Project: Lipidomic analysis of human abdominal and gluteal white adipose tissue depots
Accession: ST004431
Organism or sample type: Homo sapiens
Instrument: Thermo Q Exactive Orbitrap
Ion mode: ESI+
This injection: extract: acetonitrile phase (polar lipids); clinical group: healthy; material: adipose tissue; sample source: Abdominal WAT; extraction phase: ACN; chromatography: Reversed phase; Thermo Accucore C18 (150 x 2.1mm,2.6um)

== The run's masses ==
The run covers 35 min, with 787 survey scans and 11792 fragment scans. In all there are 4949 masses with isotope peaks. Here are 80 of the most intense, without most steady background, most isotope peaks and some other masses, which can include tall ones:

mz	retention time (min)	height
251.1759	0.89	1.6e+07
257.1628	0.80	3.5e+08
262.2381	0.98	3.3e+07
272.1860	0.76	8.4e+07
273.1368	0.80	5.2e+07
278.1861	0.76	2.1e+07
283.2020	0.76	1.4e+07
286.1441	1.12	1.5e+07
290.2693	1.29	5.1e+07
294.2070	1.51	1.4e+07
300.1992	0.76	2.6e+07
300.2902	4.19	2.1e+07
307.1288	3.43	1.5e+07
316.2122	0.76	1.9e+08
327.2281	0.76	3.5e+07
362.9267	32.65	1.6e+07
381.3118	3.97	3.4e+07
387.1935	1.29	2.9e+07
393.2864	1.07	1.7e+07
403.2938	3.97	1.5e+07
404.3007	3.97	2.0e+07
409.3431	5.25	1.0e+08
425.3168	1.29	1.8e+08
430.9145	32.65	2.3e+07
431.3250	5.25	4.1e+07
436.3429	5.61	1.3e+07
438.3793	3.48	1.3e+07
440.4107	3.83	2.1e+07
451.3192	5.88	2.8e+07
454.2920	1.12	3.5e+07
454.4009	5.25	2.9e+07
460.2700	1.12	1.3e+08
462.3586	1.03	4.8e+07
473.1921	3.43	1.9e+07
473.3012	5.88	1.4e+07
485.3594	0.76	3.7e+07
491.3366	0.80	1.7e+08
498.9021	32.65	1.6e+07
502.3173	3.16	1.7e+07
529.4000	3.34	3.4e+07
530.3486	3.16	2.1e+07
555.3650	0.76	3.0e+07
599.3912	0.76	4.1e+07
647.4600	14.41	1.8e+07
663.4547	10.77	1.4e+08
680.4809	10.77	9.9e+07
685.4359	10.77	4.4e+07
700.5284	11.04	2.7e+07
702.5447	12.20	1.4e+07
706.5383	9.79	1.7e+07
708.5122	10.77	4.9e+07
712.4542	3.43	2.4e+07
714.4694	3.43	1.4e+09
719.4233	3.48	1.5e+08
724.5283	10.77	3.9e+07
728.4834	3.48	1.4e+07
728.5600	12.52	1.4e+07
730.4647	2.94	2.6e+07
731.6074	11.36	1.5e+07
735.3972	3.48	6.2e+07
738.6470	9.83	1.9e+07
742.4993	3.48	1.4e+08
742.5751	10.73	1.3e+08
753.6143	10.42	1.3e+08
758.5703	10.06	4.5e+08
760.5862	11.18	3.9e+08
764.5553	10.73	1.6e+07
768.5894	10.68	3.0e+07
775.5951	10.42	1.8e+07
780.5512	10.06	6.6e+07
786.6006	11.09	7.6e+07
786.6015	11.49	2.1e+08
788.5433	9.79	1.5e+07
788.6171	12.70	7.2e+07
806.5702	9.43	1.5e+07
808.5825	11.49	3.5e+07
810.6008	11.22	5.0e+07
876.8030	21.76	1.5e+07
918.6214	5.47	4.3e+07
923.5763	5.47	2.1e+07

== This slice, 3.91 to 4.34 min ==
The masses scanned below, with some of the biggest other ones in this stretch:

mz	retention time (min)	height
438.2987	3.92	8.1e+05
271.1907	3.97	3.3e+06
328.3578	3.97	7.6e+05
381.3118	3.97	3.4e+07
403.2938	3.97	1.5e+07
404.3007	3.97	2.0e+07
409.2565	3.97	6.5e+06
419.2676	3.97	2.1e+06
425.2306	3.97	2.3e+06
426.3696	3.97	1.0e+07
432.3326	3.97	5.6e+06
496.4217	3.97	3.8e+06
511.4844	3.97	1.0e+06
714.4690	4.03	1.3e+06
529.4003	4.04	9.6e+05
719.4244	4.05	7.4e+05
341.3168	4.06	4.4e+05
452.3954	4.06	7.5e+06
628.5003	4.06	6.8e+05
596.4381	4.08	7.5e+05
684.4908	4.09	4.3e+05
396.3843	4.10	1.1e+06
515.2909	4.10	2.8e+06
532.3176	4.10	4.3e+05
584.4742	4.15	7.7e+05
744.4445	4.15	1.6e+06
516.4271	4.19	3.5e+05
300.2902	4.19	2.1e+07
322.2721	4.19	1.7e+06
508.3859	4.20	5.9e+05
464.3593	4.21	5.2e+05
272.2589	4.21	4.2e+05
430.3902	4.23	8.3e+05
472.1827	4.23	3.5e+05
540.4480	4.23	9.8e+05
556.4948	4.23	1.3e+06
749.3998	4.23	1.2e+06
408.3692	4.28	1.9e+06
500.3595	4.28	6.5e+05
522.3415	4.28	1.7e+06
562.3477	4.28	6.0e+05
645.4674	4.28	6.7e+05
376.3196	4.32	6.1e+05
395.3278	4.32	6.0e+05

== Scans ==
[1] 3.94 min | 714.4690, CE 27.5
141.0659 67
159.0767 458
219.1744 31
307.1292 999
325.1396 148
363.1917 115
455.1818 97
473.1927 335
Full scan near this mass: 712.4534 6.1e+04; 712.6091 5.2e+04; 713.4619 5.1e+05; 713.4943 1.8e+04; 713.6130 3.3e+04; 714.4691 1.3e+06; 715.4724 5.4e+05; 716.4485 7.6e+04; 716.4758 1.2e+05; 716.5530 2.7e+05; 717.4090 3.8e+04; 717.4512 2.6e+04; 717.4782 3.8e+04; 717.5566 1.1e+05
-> Likely Antioxidant 697, CC(C)(C)c1cc(CCC(=O)OCCNC(=O)C(=O)NCCOC(=O)CCc2cc(C(C)(C)C)c(O)c(C(C)(C)C)c2)cc(C(C)(C)C)c1O (C40H60N2O8, [M+NH4]+). (p = 0.84). Class: Carboxylic acids and derivatives.
Chance of each structure for C40H60N2O8 [M+NH4]+: Antioxidant 697, CC(C)(C)c1cc(CCC(=O)OCCNC(=O)C(=O)NCCOC(=O)CCc2cc(C(C)(C)C)c(O)c(C(C)(C)C)c2)cc(C(C)(C)C)c1O 0.84; other 0.16
Fragment ions: m/z 473.1927 C24H29N2O8+; m/z 307.1292 C15H19N2O5+; m/z 159.0767 C6H11N2O3+; m/z 141.0659 C6H9N2O2+

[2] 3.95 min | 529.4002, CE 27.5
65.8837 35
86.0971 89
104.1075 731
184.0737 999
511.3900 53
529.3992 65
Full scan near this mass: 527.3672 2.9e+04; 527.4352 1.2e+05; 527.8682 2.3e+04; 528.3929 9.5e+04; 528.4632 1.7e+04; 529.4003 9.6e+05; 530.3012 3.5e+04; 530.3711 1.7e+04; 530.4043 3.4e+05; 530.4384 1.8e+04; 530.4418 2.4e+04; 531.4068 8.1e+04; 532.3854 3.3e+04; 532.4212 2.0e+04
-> Formula candidates: C32H53N2O4+, score 0.88. If right, neutral C32H52N2O4, [M+H]+. Assuming C32H53N2O4+: assigned ions: 104.1075 C5H14NO+, 86.0971 C5H12N+.

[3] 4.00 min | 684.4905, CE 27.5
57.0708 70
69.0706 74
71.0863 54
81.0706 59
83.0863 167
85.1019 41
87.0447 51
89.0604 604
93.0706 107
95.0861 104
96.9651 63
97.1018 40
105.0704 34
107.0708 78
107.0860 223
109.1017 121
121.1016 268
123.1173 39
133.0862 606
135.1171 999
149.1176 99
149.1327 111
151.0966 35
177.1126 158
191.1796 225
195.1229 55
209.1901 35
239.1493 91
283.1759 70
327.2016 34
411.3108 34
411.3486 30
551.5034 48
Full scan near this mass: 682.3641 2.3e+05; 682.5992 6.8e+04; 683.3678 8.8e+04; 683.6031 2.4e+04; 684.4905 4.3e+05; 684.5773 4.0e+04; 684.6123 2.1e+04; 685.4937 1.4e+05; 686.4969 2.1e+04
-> Ion C34H70NO12+, likely [M+NH4]+ of C34H66O12; structure open. (p = 0.70).
Chance of each structure for C34H66O12 [M+NH4]+: CC(C)CC(C)(C#CC(C)(CC(C)C)OCCOCCOCCOCCOCCO)OCCOCCOCCOCCOCCO 0.35; other 0.65
Fragment ions: m/z 283.1759 C12H27O7+; m/z 239.1493 C10H23O6+; m/z 195.1229 C8H19O5+; m/z 191.1796 C14H23+; m/z 177.1126 C8H17O4+; m/z 149.1327 C11H17+; m/z 149.1176 C7H17O3+; m/z 135.1171 C10H15+; m/z 133.0862 C6H13O3+; m/z 121.1016 C9H13+; m/z 109.1017 C8H13+; m/z 107.0860 C8H11+; m/z 107.0708 C4H11O3+; m/z 97.1018 C7H13+; m/z 95.0861 C7H11+; m/z 93.0706 C7H9+; m/z 89.0604 C4H9O2+; m/z 87.0447 C4H7O2+; m/z 85.1019 C6H13+; m/z 83.0863 C6H11+; m/z 81.0706 C6H9+; m/z 71.0863 C5H11+; m/z 69.0706 C5H9+; m/z 57.0708 C4H9+

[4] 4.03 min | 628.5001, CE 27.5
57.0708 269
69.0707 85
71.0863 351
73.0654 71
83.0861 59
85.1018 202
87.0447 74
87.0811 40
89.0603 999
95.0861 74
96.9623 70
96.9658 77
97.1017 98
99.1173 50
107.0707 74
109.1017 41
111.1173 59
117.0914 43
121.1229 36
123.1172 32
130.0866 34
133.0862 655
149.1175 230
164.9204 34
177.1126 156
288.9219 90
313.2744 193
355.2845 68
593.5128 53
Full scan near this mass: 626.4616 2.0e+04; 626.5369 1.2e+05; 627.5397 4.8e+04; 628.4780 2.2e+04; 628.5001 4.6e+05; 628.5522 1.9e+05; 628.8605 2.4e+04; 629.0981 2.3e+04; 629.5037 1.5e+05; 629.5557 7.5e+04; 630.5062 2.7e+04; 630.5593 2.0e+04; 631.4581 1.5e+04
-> Ion C32H70NO10+, likely [M+NH4]+ of C32H66O10; structure open. (p = 0.94). Class: Organooxygen compounds.
Chance of each structure for C32H66O10 [M+NH4]+: CCCCCCCCCCCCCCOCCOCCOCCOCCOCCOCCOCCOCCOCCO 0.50; other 0.50
Fragment ions: m/z 313.2744 C19H37O3+; m/z 177.1126 C8H17O4+; m/z 149.1175 C7H17O3+; m/z 133.0862 C6H13O3+; m/z 117.0914 C6H13O2+; m/z 111.1173 C8H15+; m/z 109.1017 C8H13+; m/z 107.0707 C4H11O3+; m/z 99.1173 C7H15+; m/z 97.1017 C7H13+; m/z 95.0861 C7H11+; m/z 89.0603 C4H9O2+; m/z 87.0811 C5H11O+; m/z 87.0447 C4H7O2+; m/z 85.1018 C6H13+; m/z 83.0861 C6H11+; m/z 73.0654 C4H9O+; m/z 71.0863 C5H11+; m/z 69.0707 C5H9+; m/z 57.0708 C4H9+

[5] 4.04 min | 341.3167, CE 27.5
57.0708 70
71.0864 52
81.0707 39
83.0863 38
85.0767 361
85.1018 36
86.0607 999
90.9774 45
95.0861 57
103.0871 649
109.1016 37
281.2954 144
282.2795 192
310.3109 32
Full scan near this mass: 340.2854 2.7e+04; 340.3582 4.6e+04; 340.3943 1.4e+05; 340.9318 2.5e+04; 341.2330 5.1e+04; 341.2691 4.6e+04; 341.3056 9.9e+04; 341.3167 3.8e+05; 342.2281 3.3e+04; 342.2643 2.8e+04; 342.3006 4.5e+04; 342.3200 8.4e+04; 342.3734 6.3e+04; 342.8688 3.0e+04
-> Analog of Ornithine-C16:0 (CCCCCCCCCCCCCCCC(=O)NC(CCCN)C(=O)O); mass difference -30.0106, -CH2O. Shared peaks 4, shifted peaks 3. Likely C20H40N2O2, observed as [M+H]+. The formula is firmer than the structure.
Fragment ions: m/z 109.1016 C8H13+; m/z 103.0871 C4H11N2O+; m/z 95.0861 C7H11+; m/z 86.0607 C4H8NO+; m/z 85.1018 C6H13+; m/z 85.0767 C4H9N2+; m/z 83.0863 C6H11+; m/z 81.0707 C6H9+

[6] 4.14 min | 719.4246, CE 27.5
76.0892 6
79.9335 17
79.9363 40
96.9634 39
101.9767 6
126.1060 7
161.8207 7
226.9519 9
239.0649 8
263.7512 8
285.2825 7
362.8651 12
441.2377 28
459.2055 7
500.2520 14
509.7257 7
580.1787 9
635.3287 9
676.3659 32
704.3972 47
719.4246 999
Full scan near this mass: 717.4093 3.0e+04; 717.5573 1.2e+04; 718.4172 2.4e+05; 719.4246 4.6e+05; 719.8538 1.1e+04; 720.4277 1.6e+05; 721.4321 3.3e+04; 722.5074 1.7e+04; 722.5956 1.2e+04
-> Ion formula probably C40H60N2NaO8+. This ion alone may not settle the call.

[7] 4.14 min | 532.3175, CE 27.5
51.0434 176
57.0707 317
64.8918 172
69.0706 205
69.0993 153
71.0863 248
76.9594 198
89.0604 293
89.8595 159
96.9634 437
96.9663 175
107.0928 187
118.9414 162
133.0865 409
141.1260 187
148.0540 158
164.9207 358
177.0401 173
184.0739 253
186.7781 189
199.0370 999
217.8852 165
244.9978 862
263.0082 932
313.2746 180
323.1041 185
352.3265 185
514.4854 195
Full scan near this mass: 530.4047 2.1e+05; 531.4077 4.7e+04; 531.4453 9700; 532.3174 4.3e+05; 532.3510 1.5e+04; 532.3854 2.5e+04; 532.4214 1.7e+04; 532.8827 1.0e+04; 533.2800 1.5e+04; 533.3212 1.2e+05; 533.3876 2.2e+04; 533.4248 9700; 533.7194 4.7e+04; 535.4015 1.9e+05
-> By mass alone: 133.0865 C6H13O3+, 89.0604 C4H9O2+, 71.0863 C5H11+, 69.0706 C5H9+.

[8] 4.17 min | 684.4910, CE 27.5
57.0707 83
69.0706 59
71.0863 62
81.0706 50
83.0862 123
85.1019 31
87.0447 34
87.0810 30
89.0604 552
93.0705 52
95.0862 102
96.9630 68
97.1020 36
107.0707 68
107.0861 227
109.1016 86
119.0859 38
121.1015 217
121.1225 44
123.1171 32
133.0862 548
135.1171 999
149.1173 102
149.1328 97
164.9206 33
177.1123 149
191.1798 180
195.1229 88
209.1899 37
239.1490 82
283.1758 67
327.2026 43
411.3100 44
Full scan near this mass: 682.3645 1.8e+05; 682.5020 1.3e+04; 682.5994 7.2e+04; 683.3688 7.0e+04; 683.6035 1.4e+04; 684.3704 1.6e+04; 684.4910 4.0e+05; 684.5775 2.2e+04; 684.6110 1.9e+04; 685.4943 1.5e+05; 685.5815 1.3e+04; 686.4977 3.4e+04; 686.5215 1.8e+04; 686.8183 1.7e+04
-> Ion C34H70NO12+, likely [M+NH4]+ of C34H66O12; structure open. (p = 0.70).
Chance of each structure for C34H66O12 [M+NH4]+: CC(C)CC(C)(C#CC(C)(CC(C)C)OCCOCCOCCOCCOCCO)OCCOCCOCCOCCOCCO 0.35; other 0.65
Fragment ions: m/z 327.2026 C14H31O8+; m/z 283.1758 C12H27O7+; m/z 239.1490 C10H23O6+; m/z 195.1229 C8H19O5+; m/z 191.1798 C14H23+; m/z 177.1123 C8H17O4+; m/z 149.1328 C11H17+; m/z 149.1173 C7H17O3+; m/z 135.1171 C10H15+; m/z 133.0862 C6H13O3+; m/z 121.1015 C9H13+; m/z 109.1016 C8H13+; m/z 107.0861 C8H11+; m/z 107.0707 C4H11O3+; m/z 95.0862 C7H11+; m/z 93.0705 C7H9+; m/z 89.0604 C4H9O2+; m/z 83.0862 C6H11+; m/z 81.0706 C6H9+; m/z 71.0863 C5H11+; m/z 69.0706 C5H9+; m/z 57.0707 C4H9+

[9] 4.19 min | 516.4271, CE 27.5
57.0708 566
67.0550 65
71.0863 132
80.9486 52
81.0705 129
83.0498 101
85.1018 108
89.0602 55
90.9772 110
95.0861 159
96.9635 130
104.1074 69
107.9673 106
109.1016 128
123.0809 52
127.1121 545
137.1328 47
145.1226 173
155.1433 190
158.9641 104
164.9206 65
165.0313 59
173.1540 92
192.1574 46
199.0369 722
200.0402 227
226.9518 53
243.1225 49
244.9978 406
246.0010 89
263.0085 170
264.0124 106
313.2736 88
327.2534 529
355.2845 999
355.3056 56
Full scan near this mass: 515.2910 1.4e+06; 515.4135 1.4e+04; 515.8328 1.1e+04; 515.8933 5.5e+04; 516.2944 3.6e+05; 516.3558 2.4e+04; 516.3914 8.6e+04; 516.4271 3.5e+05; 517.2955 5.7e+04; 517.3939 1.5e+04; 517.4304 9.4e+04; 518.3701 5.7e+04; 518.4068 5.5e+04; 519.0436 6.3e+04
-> Composition C29H58NO6+; not identified further. The spectrum may be mixed.

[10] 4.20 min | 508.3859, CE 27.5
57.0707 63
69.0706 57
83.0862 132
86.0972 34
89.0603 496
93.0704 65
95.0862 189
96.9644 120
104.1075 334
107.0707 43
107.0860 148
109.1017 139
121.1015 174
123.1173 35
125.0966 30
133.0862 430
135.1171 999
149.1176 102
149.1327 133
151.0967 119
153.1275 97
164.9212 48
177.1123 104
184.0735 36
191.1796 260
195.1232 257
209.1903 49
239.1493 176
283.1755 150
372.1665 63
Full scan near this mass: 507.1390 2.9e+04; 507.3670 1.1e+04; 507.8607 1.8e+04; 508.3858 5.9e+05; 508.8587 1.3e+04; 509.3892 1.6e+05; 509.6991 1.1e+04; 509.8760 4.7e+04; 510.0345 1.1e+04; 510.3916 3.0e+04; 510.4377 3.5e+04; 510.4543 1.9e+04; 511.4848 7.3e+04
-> Ion formula probably C26H54NO8+. (p = 0.78).
Fragment ions: m/z 283.1755 C12H27O7+; m/z 239.1493 C10H23O6+; m/z 209.1903 C14H25O+; m/z 195.1232 C8H19O5+; m/z 191.1796 C14H23+; m/z 177.1123 C8H17O4+; m/z 153.1275 C10H17O+; m/z 151.0967 C6H15O4+; m/z 149.1327 C11H17+; m/z 149.1176 C7H17O3+; m/z 135.1171 C10H15+; m/z 133.0862 C6H13O3+; m/z 121.1015 C9H13+; m/z 109.1017 C8H13+; m/z 107.0860 C8H11+; m/z 107.0707 C4H11O3+; m/z 95.0862 C7H11+; m/z 93.0704 C7H9+; m/z 89.0603 C4H9O2+; m/z 83.0862 C6H11+; m/z 69.0706 C5H9+; m/z 57.0707 C4H9+

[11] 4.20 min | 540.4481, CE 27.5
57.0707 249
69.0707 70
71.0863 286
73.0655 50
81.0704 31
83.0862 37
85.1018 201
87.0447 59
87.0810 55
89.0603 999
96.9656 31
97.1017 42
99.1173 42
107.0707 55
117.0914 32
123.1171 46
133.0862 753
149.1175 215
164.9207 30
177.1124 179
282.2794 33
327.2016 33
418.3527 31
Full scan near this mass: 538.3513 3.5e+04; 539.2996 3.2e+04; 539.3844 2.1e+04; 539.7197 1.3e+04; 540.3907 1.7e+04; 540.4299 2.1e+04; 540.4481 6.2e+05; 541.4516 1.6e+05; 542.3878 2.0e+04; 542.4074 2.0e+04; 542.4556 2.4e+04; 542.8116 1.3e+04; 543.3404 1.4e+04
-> Tentatively CCCCCCCCCCCCCCOCCOCCOCCOCCOCCOCCOCCO or a related isomer (C28H58O8, [M+NH4]+). (p = 0.52). Class: Organooxygen compounds.
Chance of each structure for C28H58O8 [M+NH4]+: CCCCCCCCCCCCCCOCCOCCOCCOCCOCCOCCOCCO 0.49; other 0.51
Fragment ions: m/z 149.1175 C7H17O3+; m/z 123.1171 C9H15+; m/z 107.0707 C4H11O3+; m/z 99.1173 C7H15+; m/z 97.1017 C7H13+; m/z 87.0810 C5H11O+; m/z 87.0447 C4H7O2+; m/z 85.1018 C6H13+; m/z 73.0655 C4H9O+; m/z 71.0863 C5H11+; m/z 69.0707 C5H9+; m/z 57.0707 C4H9+

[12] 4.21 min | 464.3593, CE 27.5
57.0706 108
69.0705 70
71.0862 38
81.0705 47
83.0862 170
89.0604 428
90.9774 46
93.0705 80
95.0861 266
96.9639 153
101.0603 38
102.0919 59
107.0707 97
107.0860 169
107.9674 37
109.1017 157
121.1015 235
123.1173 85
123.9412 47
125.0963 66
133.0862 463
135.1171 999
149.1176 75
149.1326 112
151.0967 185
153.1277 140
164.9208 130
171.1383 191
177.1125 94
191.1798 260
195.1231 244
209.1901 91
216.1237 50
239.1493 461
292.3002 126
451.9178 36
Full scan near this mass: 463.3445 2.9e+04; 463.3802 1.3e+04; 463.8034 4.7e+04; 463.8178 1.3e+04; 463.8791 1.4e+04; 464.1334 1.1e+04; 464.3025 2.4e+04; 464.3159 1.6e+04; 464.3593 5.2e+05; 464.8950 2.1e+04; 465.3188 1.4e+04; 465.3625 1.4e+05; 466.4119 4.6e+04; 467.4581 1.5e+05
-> Ion formula probably C24H50NO7+. The call may need more than this one scan. (p = 0.81).
Chance of each structure for C24H46O7 [M+NH4]+: Tetraethylene glycol di(2-ethylhexanoate), CCCCC(CC)C(=O)OCCOCCOCCOCCOC(=O)C(CC)CCCC 0.48; 2-[2-[2-(2-octanoyloxyethoxy)ethoxy]ethoxy]ethyl octanoate, CCCCCCCC(=O)OCCOCCOCCOCCOC(=O)CCCCCCC 0.03; other 0.49
Fragment ions: m/z 239.1493 C10H23O6+; m/z 216.1237 C10H18NO4+; m/z 209.1901 C14H25O+; m/z 195.1231 C8H19O5+; m/z 191.1798 C14H23+; m/z 171.1383 C10H19O2+; m/z 153.1277 C10H17O+; m/z 151.0967 C6H15O4+; m/z 149.1326 C11H17+; m/z 149.1176 C7H17O3+; m/z 135.1171 C10H15+; m/z 125.0963 C8H13O+; m/z 123.1173 C9H15+; m/z 121.1015 C9H13+; m/z 109.1017 C8H13+; m/z 107.0860 C8H11+; m/z 107.0707 C4H11O3+; m/z 95.0861 C7H11+; m/z 93.0705 C7H9+; m/z 83.0862 C6H11+; m/z 81.0705 C6H9+; m/z 69.0705 C5H9+; m/z 57.0706 C4H9+

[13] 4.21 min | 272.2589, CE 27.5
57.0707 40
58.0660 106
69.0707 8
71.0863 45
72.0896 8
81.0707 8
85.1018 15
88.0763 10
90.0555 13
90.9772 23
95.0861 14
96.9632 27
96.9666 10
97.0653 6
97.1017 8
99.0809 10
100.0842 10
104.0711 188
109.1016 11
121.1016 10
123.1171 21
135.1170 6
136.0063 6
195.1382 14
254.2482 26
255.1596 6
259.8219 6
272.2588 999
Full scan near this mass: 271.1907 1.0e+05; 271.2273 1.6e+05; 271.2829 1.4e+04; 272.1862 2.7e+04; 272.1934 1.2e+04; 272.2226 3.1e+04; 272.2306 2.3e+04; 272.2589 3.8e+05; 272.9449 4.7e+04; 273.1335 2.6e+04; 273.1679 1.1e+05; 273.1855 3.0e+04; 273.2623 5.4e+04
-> Tentatively 2-(Dodecyldimethylammonio)acetate, CCCCCCCCCCCC[N+](C)(C)CC(=O)[O-] or a related isomer (C16H33NO2, [M+H]+). (p = 0.58). Class: Carboxylic acids and derivatives.
Fragment ions: m/z 272.2588 C16H34NO2+ (precursor); m/z 254.2482 C16H32NO+ loss of H2O; m/z 123.1171 C9H15+; m/z 121.1016 C9H13+; m/z 109.1016 C8H13+; m/z 104.0711 C4H10NO2+; m/z 99.0809 C6H11O+; m/z 97.1017 C7H13+; m/z 95.0861 C7H11+; m/z 90.0555 C3H8NO2+; m/z 88.0763 C4H10NO+; m/z 85.1018 C6H13+; m/z 81.0707 C6H9+; m/z 71.0863 C5H11+; m/z 69.0707 C5H9+; m/z 58.0660 C3H8N+; m/z 57.0707 C4H9+

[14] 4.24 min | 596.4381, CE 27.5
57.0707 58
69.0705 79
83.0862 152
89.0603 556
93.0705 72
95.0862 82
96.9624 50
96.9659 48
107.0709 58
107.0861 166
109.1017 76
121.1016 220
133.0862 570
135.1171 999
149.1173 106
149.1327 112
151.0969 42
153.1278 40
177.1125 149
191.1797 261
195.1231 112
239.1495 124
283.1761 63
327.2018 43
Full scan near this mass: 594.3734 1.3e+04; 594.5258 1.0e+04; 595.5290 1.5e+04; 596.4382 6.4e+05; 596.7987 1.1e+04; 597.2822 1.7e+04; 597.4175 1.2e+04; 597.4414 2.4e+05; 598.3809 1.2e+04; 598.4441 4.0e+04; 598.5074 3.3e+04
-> Ion formula probably C30H62NO10+. (p = 0.52).
Fragment ions: m/z 327.2018 C14H31O8+; m/z 283.1761 C12H27O7+; m/z 239.1495 C10H23O6+; m/z 195.1231 C8H19O5+; m/z 191.1797 C14H23+; m/z 177.1125 C8H17O4+; m/z 153.1278 C10H17O+; m/z 151.0969 C6H15O4+; m/z 149.1327 C11H17+; m/z 149.1173 C7H17O3+; m/z 135.1171 C10H15+; m/z 133.0862 C6H13O3+; m/z 121.1016 C9H13+; m/z 109.1017 C8H13+; m/z 107.0861 C8H11+; m/z 107.0709 C4H11O3+; m/z 95.0862 C7H11+; m/z 93.0705 C7H9+; m/z 89.0603 C4H9O2+; m/z 83.0862 C6H11+; m/z 69.0705 C5H9+; m/z 57.0707 C4H9+

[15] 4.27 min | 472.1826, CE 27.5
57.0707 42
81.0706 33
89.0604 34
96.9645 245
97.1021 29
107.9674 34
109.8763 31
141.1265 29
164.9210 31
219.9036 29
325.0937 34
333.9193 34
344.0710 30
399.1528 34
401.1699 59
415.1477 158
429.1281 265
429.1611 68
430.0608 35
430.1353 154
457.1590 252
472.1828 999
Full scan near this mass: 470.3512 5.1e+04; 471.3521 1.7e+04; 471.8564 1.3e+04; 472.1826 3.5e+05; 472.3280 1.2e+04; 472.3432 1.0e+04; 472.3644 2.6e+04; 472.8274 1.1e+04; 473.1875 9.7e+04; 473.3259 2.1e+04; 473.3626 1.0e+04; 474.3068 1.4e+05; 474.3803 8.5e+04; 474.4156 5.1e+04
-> By mass alone: 89.0604 C4H9O2+, 81.0706 C6H9+.

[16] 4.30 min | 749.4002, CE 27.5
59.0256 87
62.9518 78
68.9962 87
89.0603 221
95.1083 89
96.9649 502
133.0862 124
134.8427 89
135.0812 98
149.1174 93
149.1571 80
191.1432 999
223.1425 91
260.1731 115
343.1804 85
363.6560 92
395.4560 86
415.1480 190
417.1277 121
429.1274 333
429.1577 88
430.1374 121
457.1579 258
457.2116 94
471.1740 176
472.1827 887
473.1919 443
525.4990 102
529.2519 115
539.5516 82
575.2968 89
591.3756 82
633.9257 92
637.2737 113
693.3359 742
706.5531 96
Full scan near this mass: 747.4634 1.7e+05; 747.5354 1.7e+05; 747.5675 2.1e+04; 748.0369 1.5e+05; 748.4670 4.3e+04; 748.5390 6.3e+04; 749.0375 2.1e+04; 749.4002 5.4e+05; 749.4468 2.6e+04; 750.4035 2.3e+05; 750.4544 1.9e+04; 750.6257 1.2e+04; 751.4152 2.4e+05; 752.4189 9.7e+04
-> By mass alone: 149.1174 C7H17O3+, 135.0812 C9H11O+, 133.0862 C6H13O3+, 89.0603 C4H9O2+.

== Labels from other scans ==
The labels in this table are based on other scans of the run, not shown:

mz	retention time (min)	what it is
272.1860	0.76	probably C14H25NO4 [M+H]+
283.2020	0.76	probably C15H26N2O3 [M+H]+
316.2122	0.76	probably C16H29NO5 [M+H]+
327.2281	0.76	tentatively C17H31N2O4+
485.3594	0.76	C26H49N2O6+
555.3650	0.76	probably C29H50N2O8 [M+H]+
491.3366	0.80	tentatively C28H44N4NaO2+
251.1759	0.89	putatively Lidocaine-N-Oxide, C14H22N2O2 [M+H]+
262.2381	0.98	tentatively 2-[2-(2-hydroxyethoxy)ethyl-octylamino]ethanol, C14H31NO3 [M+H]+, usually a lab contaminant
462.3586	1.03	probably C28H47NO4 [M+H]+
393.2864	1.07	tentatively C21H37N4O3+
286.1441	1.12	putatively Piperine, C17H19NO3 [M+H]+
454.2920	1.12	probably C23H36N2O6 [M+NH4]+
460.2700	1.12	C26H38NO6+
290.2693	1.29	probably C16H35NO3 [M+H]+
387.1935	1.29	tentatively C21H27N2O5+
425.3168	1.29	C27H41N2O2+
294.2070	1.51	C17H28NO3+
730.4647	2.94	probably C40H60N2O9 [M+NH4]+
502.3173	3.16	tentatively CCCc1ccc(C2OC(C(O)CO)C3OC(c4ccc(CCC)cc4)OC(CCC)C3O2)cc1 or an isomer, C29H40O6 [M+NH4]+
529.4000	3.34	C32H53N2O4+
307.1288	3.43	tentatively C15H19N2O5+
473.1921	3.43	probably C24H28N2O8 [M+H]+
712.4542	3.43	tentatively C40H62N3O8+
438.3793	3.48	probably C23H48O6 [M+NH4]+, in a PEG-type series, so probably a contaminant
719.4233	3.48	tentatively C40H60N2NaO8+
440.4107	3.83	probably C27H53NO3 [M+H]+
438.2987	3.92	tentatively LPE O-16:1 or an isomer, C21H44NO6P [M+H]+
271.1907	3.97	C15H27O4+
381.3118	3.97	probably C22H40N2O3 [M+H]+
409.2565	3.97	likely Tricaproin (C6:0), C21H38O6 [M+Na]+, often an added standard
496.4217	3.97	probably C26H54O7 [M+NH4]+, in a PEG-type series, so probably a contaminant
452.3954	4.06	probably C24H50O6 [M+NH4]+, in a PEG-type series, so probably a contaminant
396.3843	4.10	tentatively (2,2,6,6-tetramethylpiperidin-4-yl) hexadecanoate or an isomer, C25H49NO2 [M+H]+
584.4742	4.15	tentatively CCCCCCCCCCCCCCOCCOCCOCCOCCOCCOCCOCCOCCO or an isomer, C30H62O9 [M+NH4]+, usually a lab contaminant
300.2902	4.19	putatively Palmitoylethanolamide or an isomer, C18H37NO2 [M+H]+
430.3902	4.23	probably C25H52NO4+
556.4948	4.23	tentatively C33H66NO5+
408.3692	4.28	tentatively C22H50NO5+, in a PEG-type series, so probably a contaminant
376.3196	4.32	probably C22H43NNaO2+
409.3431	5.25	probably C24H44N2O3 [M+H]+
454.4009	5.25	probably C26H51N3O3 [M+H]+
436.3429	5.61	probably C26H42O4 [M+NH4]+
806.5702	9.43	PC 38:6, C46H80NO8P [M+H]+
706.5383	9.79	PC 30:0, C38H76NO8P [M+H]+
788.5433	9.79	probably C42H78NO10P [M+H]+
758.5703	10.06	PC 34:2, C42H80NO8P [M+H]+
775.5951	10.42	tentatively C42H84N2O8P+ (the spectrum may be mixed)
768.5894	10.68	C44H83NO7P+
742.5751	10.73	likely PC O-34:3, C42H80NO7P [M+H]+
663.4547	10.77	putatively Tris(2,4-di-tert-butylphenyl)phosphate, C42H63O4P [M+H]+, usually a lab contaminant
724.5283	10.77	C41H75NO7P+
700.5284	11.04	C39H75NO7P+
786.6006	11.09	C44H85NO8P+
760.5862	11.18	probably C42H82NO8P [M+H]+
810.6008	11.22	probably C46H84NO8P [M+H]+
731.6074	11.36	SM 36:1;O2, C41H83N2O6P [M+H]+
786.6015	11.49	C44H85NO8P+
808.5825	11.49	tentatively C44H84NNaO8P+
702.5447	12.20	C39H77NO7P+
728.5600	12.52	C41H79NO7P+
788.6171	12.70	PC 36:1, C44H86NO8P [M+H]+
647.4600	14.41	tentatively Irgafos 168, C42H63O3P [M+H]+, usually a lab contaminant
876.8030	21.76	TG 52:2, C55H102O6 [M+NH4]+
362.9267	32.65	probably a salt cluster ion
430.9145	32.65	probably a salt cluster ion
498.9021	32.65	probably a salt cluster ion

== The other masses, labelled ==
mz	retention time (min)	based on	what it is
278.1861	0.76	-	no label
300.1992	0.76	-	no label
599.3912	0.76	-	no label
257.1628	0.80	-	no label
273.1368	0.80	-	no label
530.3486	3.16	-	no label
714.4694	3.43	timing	probably [M+NH4]+ of the molecule that gives 719.4233 (tentatively C40H60N2O8)
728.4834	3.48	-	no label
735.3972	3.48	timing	probably [M+K]+ of the molecule that gives 719.4233 (tentatively C40H60N2O8)
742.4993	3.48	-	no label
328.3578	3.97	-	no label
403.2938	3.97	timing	probably [M+Na]+ of the molecule that gives 381.3118 (C22H40N2O3)
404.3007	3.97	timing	probably [M+NH4]+ of the molecule that gives 409.2565 (likely Tricaproin (C6:0)), often an added standard
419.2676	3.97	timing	probably [M+K]+ of the molecule that gives 381.3118 (C22H40N2O3)
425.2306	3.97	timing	probably [M+K]+ of the molecule that gives 409.2565 (likely Tricaproin (C6:0)), often an added standard
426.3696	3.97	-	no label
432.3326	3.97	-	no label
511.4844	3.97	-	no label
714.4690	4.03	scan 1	likely Antioxidant 697, C40H60N2O8 [M+NH4]+, usually a lab contaminant
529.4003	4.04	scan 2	no label
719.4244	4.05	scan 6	tentatively C40H60N2NaO8+
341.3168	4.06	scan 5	probably C20H40N2O2 [M+H]+
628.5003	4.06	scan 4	probably C32H66O10 [M+NH4]+, in a PEG-type series, so probably a contaminant
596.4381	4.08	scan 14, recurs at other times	tentatively C30H62NO10+ (perhaps background, or a peak's tail)
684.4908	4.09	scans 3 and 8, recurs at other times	probably C34H66O12 [M+NH4]+ (perhaps background, or a peak's tail)
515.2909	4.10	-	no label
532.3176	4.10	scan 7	no label
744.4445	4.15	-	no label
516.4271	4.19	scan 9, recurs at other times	probably C29H58NO6+ (the spectrum may be mixed) (perhaps background, or a peak's tail)
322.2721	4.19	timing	probably [M+Na]+ of the molecule that gives 300.2902 (putatively Palmitoylethanolamide or an isomer)
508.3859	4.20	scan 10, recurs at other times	tentatively C26H54NO8+ (perhaps background, or a peak's tail)
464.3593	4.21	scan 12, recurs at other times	tentatively C24H50NO7+ (perhaps background, or a peak's tail)
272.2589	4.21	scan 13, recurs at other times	tentatively 2-(Dodecyldimethylammonio)acetate or an isomer, C16H33NO2 [M+H]+, usually a lab contaminant (perhaps background, or a peak's tail)
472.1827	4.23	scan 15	no label
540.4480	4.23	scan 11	tentatively CCCCCCCCCCCCCCOCCOCCOCCOCCOCCOCCOCCO or an isomer, C28H58O8 [M+NH4]+, usually a lab contaminant
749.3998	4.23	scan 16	no label
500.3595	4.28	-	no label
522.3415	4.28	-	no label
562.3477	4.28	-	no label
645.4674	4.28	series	probably an ethoxylated polymer, one of a series with steps of C2H4O
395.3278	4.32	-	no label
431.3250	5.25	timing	probably [M+Na]+ of the molecule that gives 409.3431 (C24H44N2O3)
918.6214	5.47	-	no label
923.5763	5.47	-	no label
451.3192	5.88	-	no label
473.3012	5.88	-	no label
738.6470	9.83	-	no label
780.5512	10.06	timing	probably [M+Na]+ of the molecule that gives 758.5703 (PC 34:2)
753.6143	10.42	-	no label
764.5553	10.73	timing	probably [M+Na]+ of the molecule that gives 742.5751 (likely PC O-34:3)
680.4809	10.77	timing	probably [M+NH4]+ of the molecule that gives 663.4547 (putatively Tris(2,4-di-tert-butylphenyl)phosphate), usually a lab contaminant
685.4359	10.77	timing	probably [M+Na]+ of the molecule that gives 663.4547 (putatively Tris(2,4-di-tert-butylphenyl)phosphate), usually a lab contaminant
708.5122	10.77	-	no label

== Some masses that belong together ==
- At 3.48 min, 3 masses probably come from one molecule, C40H60N2O8: 719.4233 [M+Na]+, 714.4694 [M+NH4]+ and 735.3972 [M+K]+.
- At 3.97 min, 3 masses probably come from one molecule, likely Tricaproin (C6:0) (C21H38O6), often an added standard: 409.2565 [M+Na]+, 404.3007 [M+NH4]+ and 425.2306 [M+K]+.
- At 3.97 min, 3 masses probably come from one molecule, C22H40N2O3: 381.3118 [M+H]+, 403.2938 [M+Na]+ and 419.2676 [M+K]+.
- At 4.19 min, 2 masses probably come from one molecule, putatively Palmitoylethanolamide or an isomer (C18H37NO2): 300.2902 [M+H]+ and 322.2721 [M+Na]+.
- At 5.25 min, 2 masses probably come from one molecule, C24H44N2O3: 409.3431 [M+H]+ and 431.3250 [M+Na]+.
- At 10.06 min, 2 masses probably come from one molecule, PC 34:2 (C42H80NO8P): 758.5703 [M+H]+ and 780.5512 [M+Na]+.
- At 10.73 min, 2 masses probably come from one molecule, likely PC O-34:3 (C42H80NO7P): 742.5751 [M+H]+ and 764.5553 [M+Na]+.
- At 10.77 min, 3 masses probably come from one molecule, putatively Tris(2,4-di-tert-butylphenyl)phosphate (C42H63O4P), usually a lab contaminant: 663.4547 [M+H]+, 685.4359 [M+Na]+ and 680.4809 [M+NH4]+.